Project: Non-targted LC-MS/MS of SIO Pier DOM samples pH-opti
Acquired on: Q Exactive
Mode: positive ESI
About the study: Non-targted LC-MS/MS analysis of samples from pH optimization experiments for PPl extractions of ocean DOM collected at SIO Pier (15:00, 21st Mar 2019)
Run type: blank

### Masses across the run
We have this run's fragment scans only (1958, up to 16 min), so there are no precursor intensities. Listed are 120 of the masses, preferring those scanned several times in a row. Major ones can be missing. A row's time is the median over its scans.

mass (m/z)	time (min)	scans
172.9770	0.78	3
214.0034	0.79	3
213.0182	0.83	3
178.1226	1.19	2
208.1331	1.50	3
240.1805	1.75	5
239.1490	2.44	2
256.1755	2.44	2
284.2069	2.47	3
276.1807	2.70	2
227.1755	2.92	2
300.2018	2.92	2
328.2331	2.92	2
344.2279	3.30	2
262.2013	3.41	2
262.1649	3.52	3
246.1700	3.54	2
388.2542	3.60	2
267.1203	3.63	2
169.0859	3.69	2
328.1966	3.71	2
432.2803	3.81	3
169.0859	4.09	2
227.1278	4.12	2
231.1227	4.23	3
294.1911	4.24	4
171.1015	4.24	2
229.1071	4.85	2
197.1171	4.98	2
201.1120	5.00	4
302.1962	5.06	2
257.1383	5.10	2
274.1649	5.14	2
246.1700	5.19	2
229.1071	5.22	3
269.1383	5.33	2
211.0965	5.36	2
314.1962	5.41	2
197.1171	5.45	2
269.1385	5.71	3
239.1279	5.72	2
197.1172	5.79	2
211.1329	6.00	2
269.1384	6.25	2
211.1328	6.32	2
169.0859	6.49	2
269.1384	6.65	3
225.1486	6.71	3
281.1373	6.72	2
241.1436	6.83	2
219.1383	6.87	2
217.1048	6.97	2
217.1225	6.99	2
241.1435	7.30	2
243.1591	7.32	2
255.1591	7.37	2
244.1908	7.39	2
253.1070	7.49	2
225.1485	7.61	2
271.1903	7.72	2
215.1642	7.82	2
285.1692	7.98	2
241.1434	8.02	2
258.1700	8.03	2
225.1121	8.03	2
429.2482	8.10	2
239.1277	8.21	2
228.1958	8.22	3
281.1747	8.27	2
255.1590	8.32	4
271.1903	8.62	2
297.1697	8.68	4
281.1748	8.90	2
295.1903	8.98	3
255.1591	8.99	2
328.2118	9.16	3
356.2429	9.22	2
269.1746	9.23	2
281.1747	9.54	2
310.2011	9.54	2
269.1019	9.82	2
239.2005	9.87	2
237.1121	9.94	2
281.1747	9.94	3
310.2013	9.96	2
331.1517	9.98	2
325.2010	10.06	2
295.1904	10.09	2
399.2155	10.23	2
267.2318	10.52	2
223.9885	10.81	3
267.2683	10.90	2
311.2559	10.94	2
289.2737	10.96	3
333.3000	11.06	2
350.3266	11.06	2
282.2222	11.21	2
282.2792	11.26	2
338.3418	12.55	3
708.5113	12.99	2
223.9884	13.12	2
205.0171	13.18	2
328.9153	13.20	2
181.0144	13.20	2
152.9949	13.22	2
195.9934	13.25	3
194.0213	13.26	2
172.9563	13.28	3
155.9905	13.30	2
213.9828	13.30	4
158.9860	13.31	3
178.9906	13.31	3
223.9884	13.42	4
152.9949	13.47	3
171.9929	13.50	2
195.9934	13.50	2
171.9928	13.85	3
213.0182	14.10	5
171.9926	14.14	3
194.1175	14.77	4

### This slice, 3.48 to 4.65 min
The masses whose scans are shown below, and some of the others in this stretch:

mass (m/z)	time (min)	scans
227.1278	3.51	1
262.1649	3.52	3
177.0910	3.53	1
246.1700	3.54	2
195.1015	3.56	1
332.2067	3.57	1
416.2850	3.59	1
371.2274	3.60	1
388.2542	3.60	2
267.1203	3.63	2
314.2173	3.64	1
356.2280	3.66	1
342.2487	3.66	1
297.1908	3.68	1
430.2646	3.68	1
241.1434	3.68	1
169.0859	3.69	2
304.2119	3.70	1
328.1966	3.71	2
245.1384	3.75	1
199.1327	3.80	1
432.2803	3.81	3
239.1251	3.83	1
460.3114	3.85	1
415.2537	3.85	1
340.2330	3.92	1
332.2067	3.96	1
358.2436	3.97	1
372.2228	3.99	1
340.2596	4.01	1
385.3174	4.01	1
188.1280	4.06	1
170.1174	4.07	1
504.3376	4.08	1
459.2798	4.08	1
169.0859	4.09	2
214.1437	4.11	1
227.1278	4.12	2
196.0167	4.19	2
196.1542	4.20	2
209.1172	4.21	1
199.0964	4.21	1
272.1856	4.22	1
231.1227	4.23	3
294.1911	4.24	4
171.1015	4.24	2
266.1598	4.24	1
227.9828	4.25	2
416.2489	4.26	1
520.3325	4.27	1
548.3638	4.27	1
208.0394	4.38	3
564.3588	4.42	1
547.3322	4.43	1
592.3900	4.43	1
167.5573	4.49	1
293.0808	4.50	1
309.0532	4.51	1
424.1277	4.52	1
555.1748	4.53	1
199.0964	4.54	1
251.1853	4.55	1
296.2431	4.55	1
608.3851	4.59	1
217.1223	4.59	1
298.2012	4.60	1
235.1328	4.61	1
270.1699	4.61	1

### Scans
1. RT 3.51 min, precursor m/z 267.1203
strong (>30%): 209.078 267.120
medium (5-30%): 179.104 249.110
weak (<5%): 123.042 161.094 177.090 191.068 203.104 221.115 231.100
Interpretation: Ion C12H20NaO5+, likely [M+Na]+ of C12H20O5; structure open. Estimated probability 0.91.
Peak formulas, by exact mass: 123.042 = C5H8NaO2+; 179.104 = C9H16NaO2+ (loss of C3H4O3); 191.068 = C9H12NaO3+ (loss of C3H8O2); 203.104 = C11H16NaO2+ (loss of CH2O2 + H2O); 209.078 = C9H14NaO4+ (loss of C3H6O); 221.115 = C11H18NaO3+ (loss of CH2O2); 249.110 = C12H18NaO4+ (loss of H2O); 267.120 = C12H20NaO5+ (precursor)

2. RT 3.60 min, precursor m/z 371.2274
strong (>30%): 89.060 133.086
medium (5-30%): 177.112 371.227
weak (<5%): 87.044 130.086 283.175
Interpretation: Best structure, with high confidence: Octaethylene glycol, OCCOCCOCCOCCOCCOCCOCCOCCO (C16H34O9, [M+H]+). Estimated probability 0.92. Likely class: Organooxygen compounds.
Peak formulas, by exact mass: 87.044 = C4H7O2+; 89.060 = C4H9O2+ (*CCOCCO); 133.086 = C6H13O3+ (*CCOCCOCCO); 177.112 = C8H17O4+ (*CCOCCOCCOCCO); 371.227 = C16H35O9+ (precursor)
Candidates for C16H34O9 [M+H]+, with the chance of each: Octaethylene glycol, OCCOCCOCCOCCOCCOCCOCCOCCO (92%); something else (8%)

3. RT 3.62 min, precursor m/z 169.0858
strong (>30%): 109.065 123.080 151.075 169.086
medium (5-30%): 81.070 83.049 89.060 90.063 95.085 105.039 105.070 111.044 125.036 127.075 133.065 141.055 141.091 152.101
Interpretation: Ion formula C9H13O3+; adduct and structure open. Estimated probability 1.00.
Peak formulas, by exact mass: 81.070 = C6H9+ (loss of C3H4O3); 83.049 = C5H7O+ (loss of C4H6O2); 89.060 = C4H9O2+ (loss of C5H4O); 95.085 = C7H11+ (loss of C2H2O3); 105.070 = C8H9+ (loss of CH2O2 + H2O); 109.065 = C7H9O+ (loss of C2H4O2); 111.044 = C6H7O2+ (loss of C3H6O); 123.080 = C8H11O+ (loss of CH2O2); 127.075 = C7H11O2+ (loss of C2H2O); 133.065 = C9H9O+ (loss of 2 H2O); 141.055 = C7H9O3+ (loss of C2H4); 141.091 = C8H13O2+ (loss of CO); 151.075 = C9H11O2+ (loss of H2O); 169.086 = C9H13O3+ (precursor)
Candidates for C9H12O3 [M+H]+, with the chance of each: 3-methyl-2-(3-oxobutyl)-2H-furan-5-one, CC(=O)CCC1OC(=O)C=C1C (6%); Epoxyoxophorone, CC1(C)CC(=O)C2OC2(C)C1=O (4%); 2-(3-oxobutyl)cyclopentane-1,3-dione, CC(=O)CCC1C(=O)CCC1=O (3%); CC(=O)CCC1=C(C)COC1=O (in silico) (3%); something else (84%)

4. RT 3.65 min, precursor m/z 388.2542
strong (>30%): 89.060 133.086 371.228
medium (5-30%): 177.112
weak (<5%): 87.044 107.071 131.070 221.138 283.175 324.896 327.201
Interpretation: Comes out with scan 2, and together they fit one molecule, C16H34O9, as [M+H]+ there and [M+NH4]+ here. Best structure, with high confidence: Octaethylene glycol, OCCOCCOCCOCCOCCOCCOCCOCCO (C16H34O9, [M+NH4]+). Estimated probability 0.92. Likely class: Organooxygen compounds.
Peak formulas, by exact mass: 87.044 = C4H7O2+; 89.060 = C4H9O2+ (*CCOCCO); 133.086 = C6H13O3+ (*CCOCCOCCO); 177.112 = C8H17O4+ (*CCOCCOCCOCCO); 283.175 = C12H27O7+ (*OCCOCCOCCOCCOCCOCCO); 371.228 = C16H35O9+ (loss of NH3)
Candidates for C16H34O9 [M+NH4]+, with the chance of each: Octaethylene glycol, OCCOCCOCCOCCOCCOCCOCCOCCO (92%); something else (8%)

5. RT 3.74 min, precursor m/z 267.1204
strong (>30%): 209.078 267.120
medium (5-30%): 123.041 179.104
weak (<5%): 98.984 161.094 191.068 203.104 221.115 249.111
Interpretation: Ion C12H20NaO5+, likely [M+Na]+ of C12H20O5; structure open. Estimated probability 0.91.
Peak formulas, by exact mass: 123.041 = C5H8NaO2+; 161.094 = C9H14NaO+; 179.104 = C9H16NaO2+ (loss of C3H4O3); 191.068 = C9H12NaO3+ (loss of C3H8O2); 209.078 = C9H14NaO4+ (loss of C3H6O); 221.115 = C11H18NaO3+ (loss of CH2O2); 267.120 = C12H20NaO5+ (precursor)

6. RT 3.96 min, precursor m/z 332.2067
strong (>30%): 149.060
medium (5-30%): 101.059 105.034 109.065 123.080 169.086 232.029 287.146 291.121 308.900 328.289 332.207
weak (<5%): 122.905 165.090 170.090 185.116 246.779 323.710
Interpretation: Formula candidates: C16H30NO6+ 0.63. If C16H30NO6+: assigned ions: 185.116 C10H17O3+, 169.086 C9H13O3+, 149.060 C9H9O2+, 123.080 C8H11O+, 109.065 C7H9O+, 105.034 C7H5O+, 101.059 C5H9O2+.

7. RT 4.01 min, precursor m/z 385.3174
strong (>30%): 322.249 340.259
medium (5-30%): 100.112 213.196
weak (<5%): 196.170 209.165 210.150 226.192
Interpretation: Formula candidates: C20H41N4O3+ 0.75. If right, neutral C20H40N4O3, [M+H]+. If C20H41N4O3+: fragments: 340.259 C18H34N3O3+, 322.249 C18H32N3O2+, 213.196 C12H25N2O+, 100.112 C6H14N+. Neutral losses: C2H7N to 340.259.

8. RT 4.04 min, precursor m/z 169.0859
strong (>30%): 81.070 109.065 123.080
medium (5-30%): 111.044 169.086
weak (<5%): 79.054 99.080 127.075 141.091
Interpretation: Ion formula C9H13O3+; adduct and structure open. Estimated probability 1.00.
Peak formulas, by exact mass: 79.054 = C6H7+ (loss of C3H6O3); 81.070 = C6H9+ (loss of C3H4O3); 109.065 = C7H9O+ (loss of C2H4O2); 111.044 = C6H7O2+ (loss of C3H6O); 123.080 = C8H11O+ (loss of CH2O2); 141.091 = C8H13O2+ (loss of CO); 169.086 = C9H13O3+ (precursor)

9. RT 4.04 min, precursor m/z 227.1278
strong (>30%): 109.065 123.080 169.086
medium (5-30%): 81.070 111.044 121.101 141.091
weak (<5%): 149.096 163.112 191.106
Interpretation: Ion formula C12H19O4+; adduct and structure open. Estimated probability 1.00.
Peak formulas, by exact mass: 81.070 = C6H9+; 109.065 = C7H9O+; 111.044 = C6H7O2+; 121.101 = C9H13+; 123.080 = C8H11O+; 141.091 = C8H13O2+ (loss of C4H6O2); 169.086 = C9H13O3+ (loss of C3H6O)

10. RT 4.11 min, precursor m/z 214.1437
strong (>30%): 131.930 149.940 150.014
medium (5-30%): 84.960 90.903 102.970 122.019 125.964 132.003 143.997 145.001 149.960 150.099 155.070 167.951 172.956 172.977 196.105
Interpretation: Ion C11H20NO3+, likely [M+NH4]+ of C11H16O3; structure open. Some main peaks are unassigned, so the spectrum may be mixed.

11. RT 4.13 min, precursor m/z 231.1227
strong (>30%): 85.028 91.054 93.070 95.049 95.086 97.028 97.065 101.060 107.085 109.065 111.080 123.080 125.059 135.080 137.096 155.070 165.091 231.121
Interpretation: Ion formula C11H19O5+; adduct and structure open. Estimated probability 1.00.
Peak formulas, by exact mass: 85.028 = C4H5O2+; 91.054 = C7H7+; 93.070 = C7H9+; 95.049 = C6H7O+; 95.086 = C7H11+; 97.028 = C5H5O2+; 97.065 = C6H9O+; 101.060 = C5H9O2+; 107.085 = C8H11+; 109.065 = C7H9O+; 111.080 = C7H11O+; 123.080 = C8H11O+; 125.059 = C7H9O2+; 135.080 = C9H11O+; 137.096 = C9H13O+ (loss of C2H6O4); 155.070 = C8H11O3+ (loss of C3H8O2); 165.091 = C10H13O2+; 231.121 = C11H19O5+ (precursor)

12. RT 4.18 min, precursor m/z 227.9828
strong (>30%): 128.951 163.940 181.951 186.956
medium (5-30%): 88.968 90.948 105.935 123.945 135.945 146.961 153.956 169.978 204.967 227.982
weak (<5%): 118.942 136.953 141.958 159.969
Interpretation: Likely inorganic or metal-containing ion. Estimated probability 0.80.

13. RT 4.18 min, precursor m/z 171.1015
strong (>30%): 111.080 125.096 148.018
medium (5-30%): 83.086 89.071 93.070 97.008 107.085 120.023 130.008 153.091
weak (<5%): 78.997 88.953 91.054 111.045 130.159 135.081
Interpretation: Ion C9H15O3+, likely [M+H]+ of C9H14O3; structure open. Estimated probability 0.87.
Peak formulas, by exact mass: 83.086 = C6H11+ (loss of C3H4O3); 93.070 = C7H9+ (loss of C2H6O3); 107.085 = C8H11+ (loss of CH2O2 + H2O); 111.080 = C7H11O+ (loss of C2H4O2); 125.096 = C8H13O+ (loss of CH2O2); 153.091 = C9H13O2+ (loss of H2O)

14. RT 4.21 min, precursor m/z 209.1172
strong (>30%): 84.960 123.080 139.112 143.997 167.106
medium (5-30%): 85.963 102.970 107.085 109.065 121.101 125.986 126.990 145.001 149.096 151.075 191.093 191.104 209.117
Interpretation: Ion formula C12H17O3+; adduct and structure open.

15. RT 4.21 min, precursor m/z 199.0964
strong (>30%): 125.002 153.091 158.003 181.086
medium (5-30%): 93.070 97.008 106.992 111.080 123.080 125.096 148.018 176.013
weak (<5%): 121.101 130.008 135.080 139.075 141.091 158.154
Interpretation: Ion C10H15O4+, likely [M+H]+ of C10H14O4; structure open. Estimated probability 0.82.
Peak formulas, by exact mass: 93.070 = C7H9+; 111.080 = C7H11O+ (loss of C3H4O3); 123.080 = C8H11O+ (loss of C2H4O3); 125.096 = C8H13O+ (loss of C2H2O3); 153.091 = C9H13O2+ (loss of CH2O2); 181.086 = C10H13O3+ (loss of H2O)

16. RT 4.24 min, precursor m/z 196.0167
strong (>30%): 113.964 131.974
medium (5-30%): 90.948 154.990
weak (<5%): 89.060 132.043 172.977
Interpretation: Likely inorganic or metal-containing ion. Estimated probability 0.80.

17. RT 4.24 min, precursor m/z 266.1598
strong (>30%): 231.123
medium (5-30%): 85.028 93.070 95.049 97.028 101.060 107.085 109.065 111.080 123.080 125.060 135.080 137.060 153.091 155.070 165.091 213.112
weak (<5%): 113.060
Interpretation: Tentative composition C11H24NO6+. Estimated probability 0.75.
Peak formulas, by exact mass: 85.028 = C4H5O2+; 93.070 = C7H9+; 95.049 = C6H7O+; 97.028 = C5H5O2+; 101.060 = C5H9O2+; 107.085 = C8H11+; 109.065 = C7H9O+; 111.080 = C7H11O+; 113.060 = C6H9O2+; 123.080 = C8H11O+; 125.060 = C7H9O2+; 135.080 = C9H11O+; 137.060 = C8H9O2+; 153.091 = C9H13O2+; 155.070 = C8H11O3+; 165.091 = C10H13O2+; 213.112 = C11H17O4+ (loss of 2 H2O + NH3); 231.123 = C11H19O5+ (loss of H2O + NH3)

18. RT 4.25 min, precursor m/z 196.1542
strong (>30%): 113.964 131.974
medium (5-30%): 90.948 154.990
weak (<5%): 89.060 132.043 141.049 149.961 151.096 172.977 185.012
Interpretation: Likely inorganic or metal-containing ion. Estimated probability 0.80.

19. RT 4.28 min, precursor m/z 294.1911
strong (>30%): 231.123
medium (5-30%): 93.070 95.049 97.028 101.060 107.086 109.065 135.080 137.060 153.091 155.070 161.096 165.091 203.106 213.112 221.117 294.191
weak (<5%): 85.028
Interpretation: Tentative composition C13H28NO6+. Estimated probability 0.84.
Peak formulas, by exact mass: 85.028 = C4H5O2+; 93.070 = C7H9+; 95.049 = C6H7O+; 97.028 = C5H5O2+; 101.060 = C5H9O2+; 107.086 = C8H11+; 109.065 = C7H9O+; 135.080 = C9H11O+; 137.060 = C8H9O2+; 153.091 = C9H13O2+; 155.070 = C8H11O3+; 161.096 = C11H13O+; 165.091 = C10H13O2+; 213.112 = C11H17O4+; 231.123 = C11H19O5+; 294.191 = C13H28NO6+ (precursor)

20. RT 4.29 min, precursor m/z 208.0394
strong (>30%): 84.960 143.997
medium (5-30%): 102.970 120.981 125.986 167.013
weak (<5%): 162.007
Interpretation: Reads as calcium adduct ion (CaC7H10N3O2+). Estimated probability 0.80.

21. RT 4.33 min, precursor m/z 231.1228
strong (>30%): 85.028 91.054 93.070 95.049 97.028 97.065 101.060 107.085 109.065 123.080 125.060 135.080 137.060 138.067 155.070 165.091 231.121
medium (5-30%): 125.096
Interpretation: Ion formula C11H19O5+; adduct and structure open. Estimated probability 1.00.
Peak formulas, by exact mass: 85.028 = C4H5O2+; 91.054 = C7H7+; 93.070 = C7H9+; 95.049 = C6H7O+; 97.028 = C5H5O2+; 97.065 = C6H9O+; 101.060 = C5H9O2+; 107.085 = C8H11+; 109.065 = C7H9O+; 123.080 = C8H11O+; 125.060 = C7H9O2+; 125.096 = C8H13O+; 135.080 = C9H11O+; 137.060 = C8H9O2+; 138.067 = C8H10O2+•; 155.070 = C8H11O3+ (loss of C3H8O2); 165.091 = C10H13O2+; 231.121 = C11H19O5+ (precursor)

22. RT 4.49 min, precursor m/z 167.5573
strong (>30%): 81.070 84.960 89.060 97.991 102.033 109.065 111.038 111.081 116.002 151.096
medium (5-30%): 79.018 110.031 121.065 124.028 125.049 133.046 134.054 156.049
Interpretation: No confident match or formula.

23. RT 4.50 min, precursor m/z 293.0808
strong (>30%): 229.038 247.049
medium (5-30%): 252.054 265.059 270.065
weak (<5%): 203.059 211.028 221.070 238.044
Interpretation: Likely metal adduct ion. Estimated probability 0.62.

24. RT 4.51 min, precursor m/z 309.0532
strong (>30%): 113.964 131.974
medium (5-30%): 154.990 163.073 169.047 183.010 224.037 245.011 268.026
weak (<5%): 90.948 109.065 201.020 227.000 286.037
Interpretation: Reads as iron adduct ion (FeC12H17N2O4+). Estimated probability 0.53.

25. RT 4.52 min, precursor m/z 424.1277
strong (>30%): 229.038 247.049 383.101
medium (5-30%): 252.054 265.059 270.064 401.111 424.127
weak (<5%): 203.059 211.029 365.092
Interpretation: Likely metal adduct ion. Estimated probability 0.55.

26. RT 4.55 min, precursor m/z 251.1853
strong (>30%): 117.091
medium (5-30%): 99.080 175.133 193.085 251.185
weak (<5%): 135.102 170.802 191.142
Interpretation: Ion C12H27O5+, likely [M+H]+ of C12H26O5; structure open. Estimated probability 0.98.
Peak formulas, by exact mass: 99.080 = C6H11O+; 117.091 = C6H13O2+; 135.102 = C6H15O3+; 175.133 = C9H19O3+ (loss of C3H8O2); 251.185 = C12H27O5+ (precursor)
Candidates for C12H26O5 [M+H]+, with the chance of each: CC(O)COCC(C)OC(C)COCC(C)O (29%); Tetrapropylene glycol, CC(O)COC(C)COC(C)COC(C)CO (18%); CC(O)COC(C)COCC(C)OCC(C)O (17%); 1-[2-[2-(2-hydroxypropoxy)propoxy]propoxy]propan-2-ol, CC(O)COCC(C)OCC(C)OCC(C)O (9%); 3-[3-[3-(3-hydroxypropoxy)propoxy]propoxy]propan-1-ol, OCCCOCCCOCCCOCCCO (9%); something else (18%)

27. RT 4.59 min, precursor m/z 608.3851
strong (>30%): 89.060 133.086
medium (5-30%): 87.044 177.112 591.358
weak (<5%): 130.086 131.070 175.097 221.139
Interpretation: [M+NH4]+ of C26H54O14. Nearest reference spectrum HO-PEG13-OH, O(CCOCCOCCOCCOCCOCCO)CCOCCOCCOCCOCCOCCOCCO; the fit is partial, so an isomer is as likely.
Peak formulas, by exact mass: 87.044 = C4H7O2+; 89.060 = C4H9O2+; 133.086 = C6H13O3+; 177.112 = C8H17O4+; 221.139 = C10H21O5+

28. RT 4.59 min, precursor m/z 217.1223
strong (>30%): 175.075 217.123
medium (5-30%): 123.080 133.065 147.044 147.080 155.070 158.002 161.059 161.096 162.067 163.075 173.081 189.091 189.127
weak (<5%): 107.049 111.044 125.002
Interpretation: Ion formula C14H17O2+; adduct and structure open. May be an in-source fragment. Estimated probability 1.00.
Peak formulas, by exact mass: 111.044 = C6H7O2+; 123.080 = C8H11O+ (loss of C6H6O); 133.065 = C9H9O+ (loss of C5H8O); 147.044 = C9H7O2+ (loss of C5H10); 147.080 = C10H11O+ (loss of C4H6O); 161.059 = C10H9O2+ (loss of C4H8); 161.096 = C11H13O+ (loss of C3H4O); 163.075 = C10H11O2+ (loss of C4H6); 175.075 = C11H11O2+ (loss of C3H6); 189.091 = C12H13O2+ (loss of C2H4); 189.127 = C13H17O+ (loss of CO); 217.123 = C14H17O2+ (precursor)

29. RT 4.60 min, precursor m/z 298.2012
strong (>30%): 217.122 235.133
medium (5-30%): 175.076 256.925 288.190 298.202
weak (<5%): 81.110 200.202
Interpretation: Tentative composition C16H28NO4+. Estimated probability 0.82.
Peak formulas, by exact mass: 217.122 = C14H17O2+; 235.133 = C14H19O3+; 298.202 = C16H28NO4+ (precursor)

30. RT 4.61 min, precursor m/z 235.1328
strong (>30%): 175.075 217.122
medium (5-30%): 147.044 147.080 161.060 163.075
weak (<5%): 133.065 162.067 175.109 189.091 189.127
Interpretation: Ion formula C14H19O3+; adduct and structure open. Estimated probability 0.98.
Peak formulas, by exact mass: 147.044 = C9H7O2+ (loss of C5H12O); 147.080 = C10H11O+ (loss of C4H8O2); 161.060 = C10H9O2+ (loss of C4H10O); 163.075 = C10H11O2+ (loss of C4H8O); 175.075 = C11H11O2+ (loss of C3H8O); 189.091 = C12H13O2+ (loss of C2H6O); 189.127 = C13H17O+ (loss of CH2O2); 217.122 = C14H17O2+ (loss of H2O)

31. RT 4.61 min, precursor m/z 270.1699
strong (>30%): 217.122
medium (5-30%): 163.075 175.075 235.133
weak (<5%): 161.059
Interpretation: Ion C14H24NO4+, likely [M+NH4]+ of C14H20O4; structure open. Estimated probability 0.97.
Peak formulas, by exact mass: 175.075 = C11H11O2+; 217.122 = C14H17O2+ (loss of 2 H2O + NH3); 235.133 = C14H19O3+ (loss of H2O + NH3)

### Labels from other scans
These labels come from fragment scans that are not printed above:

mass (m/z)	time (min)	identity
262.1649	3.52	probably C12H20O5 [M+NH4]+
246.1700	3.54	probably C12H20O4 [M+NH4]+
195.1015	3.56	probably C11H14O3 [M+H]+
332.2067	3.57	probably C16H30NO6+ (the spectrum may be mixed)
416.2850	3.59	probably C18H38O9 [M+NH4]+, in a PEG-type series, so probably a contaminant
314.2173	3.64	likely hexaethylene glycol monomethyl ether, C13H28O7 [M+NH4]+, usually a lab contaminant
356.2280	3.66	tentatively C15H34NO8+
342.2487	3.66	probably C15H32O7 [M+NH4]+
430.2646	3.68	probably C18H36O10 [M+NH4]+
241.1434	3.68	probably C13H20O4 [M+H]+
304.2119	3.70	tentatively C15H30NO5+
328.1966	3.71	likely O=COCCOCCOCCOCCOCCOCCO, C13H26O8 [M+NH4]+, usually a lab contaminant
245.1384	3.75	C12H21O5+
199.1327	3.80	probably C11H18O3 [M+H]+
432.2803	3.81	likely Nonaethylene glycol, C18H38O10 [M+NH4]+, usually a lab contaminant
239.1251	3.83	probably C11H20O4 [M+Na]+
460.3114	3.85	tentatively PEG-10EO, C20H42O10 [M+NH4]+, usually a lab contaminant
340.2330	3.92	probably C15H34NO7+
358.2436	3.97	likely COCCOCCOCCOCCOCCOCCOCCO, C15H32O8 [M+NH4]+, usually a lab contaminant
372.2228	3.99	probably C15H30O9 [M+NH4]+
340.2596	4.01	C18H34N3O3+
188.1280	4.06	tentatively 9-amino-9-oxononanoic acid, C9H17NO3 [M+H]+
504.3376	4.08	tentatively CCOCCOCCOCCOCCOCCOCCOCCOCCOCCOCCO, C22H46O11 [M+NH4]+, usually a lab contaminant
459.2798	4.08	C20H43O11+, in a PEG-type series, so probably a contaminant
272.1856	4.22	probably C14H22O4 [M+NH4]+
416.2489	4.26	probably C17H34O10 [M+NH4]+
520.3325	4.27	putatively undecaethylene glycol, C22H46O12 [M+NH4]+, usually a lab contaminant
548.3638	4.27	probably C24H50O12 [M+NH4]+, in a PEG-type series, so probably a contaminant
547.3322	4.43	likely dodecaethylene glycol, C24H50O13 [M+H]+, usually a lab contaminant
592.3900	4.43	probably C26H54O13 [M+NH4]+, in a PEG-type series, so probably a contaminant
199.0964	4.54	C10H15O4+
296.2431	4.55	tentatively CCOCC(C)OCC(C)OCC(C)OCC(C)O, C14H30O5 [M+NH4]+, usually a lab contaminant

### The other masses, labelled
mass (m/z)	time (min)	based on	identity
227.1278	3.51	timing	probably [M+H-H2O]+ of the molecule that gives 262.1649 (C12H20O5)
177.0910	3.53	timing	probably [M+H-H2O]+ of the molecule that gives 195.1015 (C11H14O3)
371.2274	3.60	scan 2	Octaethylene glycol, C16H34O9 [M+H]+, usually a lab contaminant
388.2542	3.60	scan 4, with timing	probably [M+NH4]+ of the molecule that gives 371.2274 (Octaethylene glycol), usually a lab contaminant
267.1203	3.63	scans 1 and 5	probably C12H20O5 [M+Na]+
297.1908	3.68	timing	probably [M+H]+ of the molecule that gives 314.2173 (likely hexaethylene glycol monomethyl ether), usually a lab contaminant
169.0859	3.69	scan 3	C9H13O3+
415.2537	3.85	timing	probably [M+H]+ of the molecule that gives 432.2803 (likely Nonaethylene glycol), usually a lab contaminant
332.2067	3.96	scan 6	unknown
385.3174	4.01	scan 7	unknown
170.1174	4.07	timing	probably [M+H-H2O]+ of the molecule that gives 188.1280 (tentatively 9-amino-9-oxononanoic acid)
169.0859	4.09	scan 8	C9H13O3+
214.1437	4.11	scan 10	probably C11H16O3 [M+NH4]+ (the spectrum may be mixed)
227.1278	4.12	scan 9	C12H19O4+
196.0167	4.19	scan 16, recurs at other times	probably an inorganic or metal-containing ion (perhaps background, or a peak's tail)
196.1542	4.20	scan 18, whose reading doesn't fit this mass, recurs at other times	unknown (perhaps background, or a peak's tail)
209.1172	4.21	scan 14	probably C12H17O3+
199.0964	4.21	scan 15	probably C10H14O4 [M+H]+
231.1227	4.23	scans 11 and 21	C11H19O5+
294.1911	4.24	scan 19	tentatively C13H28NO6+
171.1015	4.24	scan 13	probably C9H14O3 [M+H]+
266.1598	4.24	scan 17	tentatively C11H24NO6+
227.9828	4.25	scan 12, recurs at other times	probably an inorganic or metal-containing ion (perhaps background, or a peak's tail)
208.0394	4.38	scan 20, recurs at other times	probably a calcium adduct ion (perhaps background, or a peak's tail)
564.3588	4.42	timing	probably [M+NH4]+ of the molecule that gives 547.3322 (likely dodecaethylene glycol), usually a lab contaminant
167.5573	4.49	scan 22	unknown
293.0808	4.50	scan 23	probably a metal adduct ion
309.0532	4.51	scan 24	probably an iron adduct ion
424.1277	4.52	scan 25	probably a metal adduct ion
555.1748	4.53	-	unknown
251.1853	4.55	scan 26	probably C12H26O5 [M+H]+
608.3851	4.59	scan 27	tentatively HO-PEG13-OH or an isomer, C26H54O14 [M+NH4]+, usually a lab contaminant
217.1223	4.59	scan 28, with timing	probably [M+H-2H2O]+ of the molecule that gives 270.1699 (C14H20O4)
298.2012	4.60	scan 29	tentatively C16H28NO4+
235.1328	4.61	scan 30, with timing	probably [M+H-H2O]+ of the molecule that gives 270.1699 (C14H20O4)
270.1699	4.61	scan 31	probably C14H20O4 [M+NH4]+

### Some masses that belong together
- At 3.52 min, 2 masses probably come from one molecule, C12H20O5: 262.1649 [M+NH4]+ and 227.1278 [M+H-H2O]+.
- At 3.56 min, 2 masses probably come from one molecule, C11H14O3: 195.1015 [M+H]+ and 177.0910 [M+H-H2O]+.
- At 3.60 min, 2 masses probably come from one molecule, Octaethylene glycol (C16H34O9), usually a lab contaminant: 371.2274 [M+H]+ and 388.2542 [M+NH4]+.
- At 3.64 min, 2 masses probably come from one molecule, likely hexaethylene glycol monomethyl ether (C13H28O7), usually a lab contaminant: 314.2173 [M+NH4]+ and 297.1908 [M+H]+.
- At 3.81 min, 2 masses probably come from one molecule, likely Nonaethylene glycol (C18H38O10), usually a lab contaminant: 432.2803 [M+NH4]+ and 415.2537 [M+H]+.
- At 4.06 min, 2 masses probably come from one molecule, tentatively 9-amino-9-oxononanoic acid (C9H17NO3): 188.1280 [M+H]+ and 170.1174 [M+H-H2O]+.
- At 4.43 min, 2 masses probably come from one molecule, likely dodecaethylene glycol (C24H50O13), usually a lab contaminant: 547.3322 [M+H]+ and 564.3588 [M+NH4]+.
- At 4.61 min, 3 masses probably come from one molecule, C14H20O4: 270.1699 [M+NH4]+, 235.1328 [M+H-H2O]+ and 217.1223 [M+H-2H2O]+.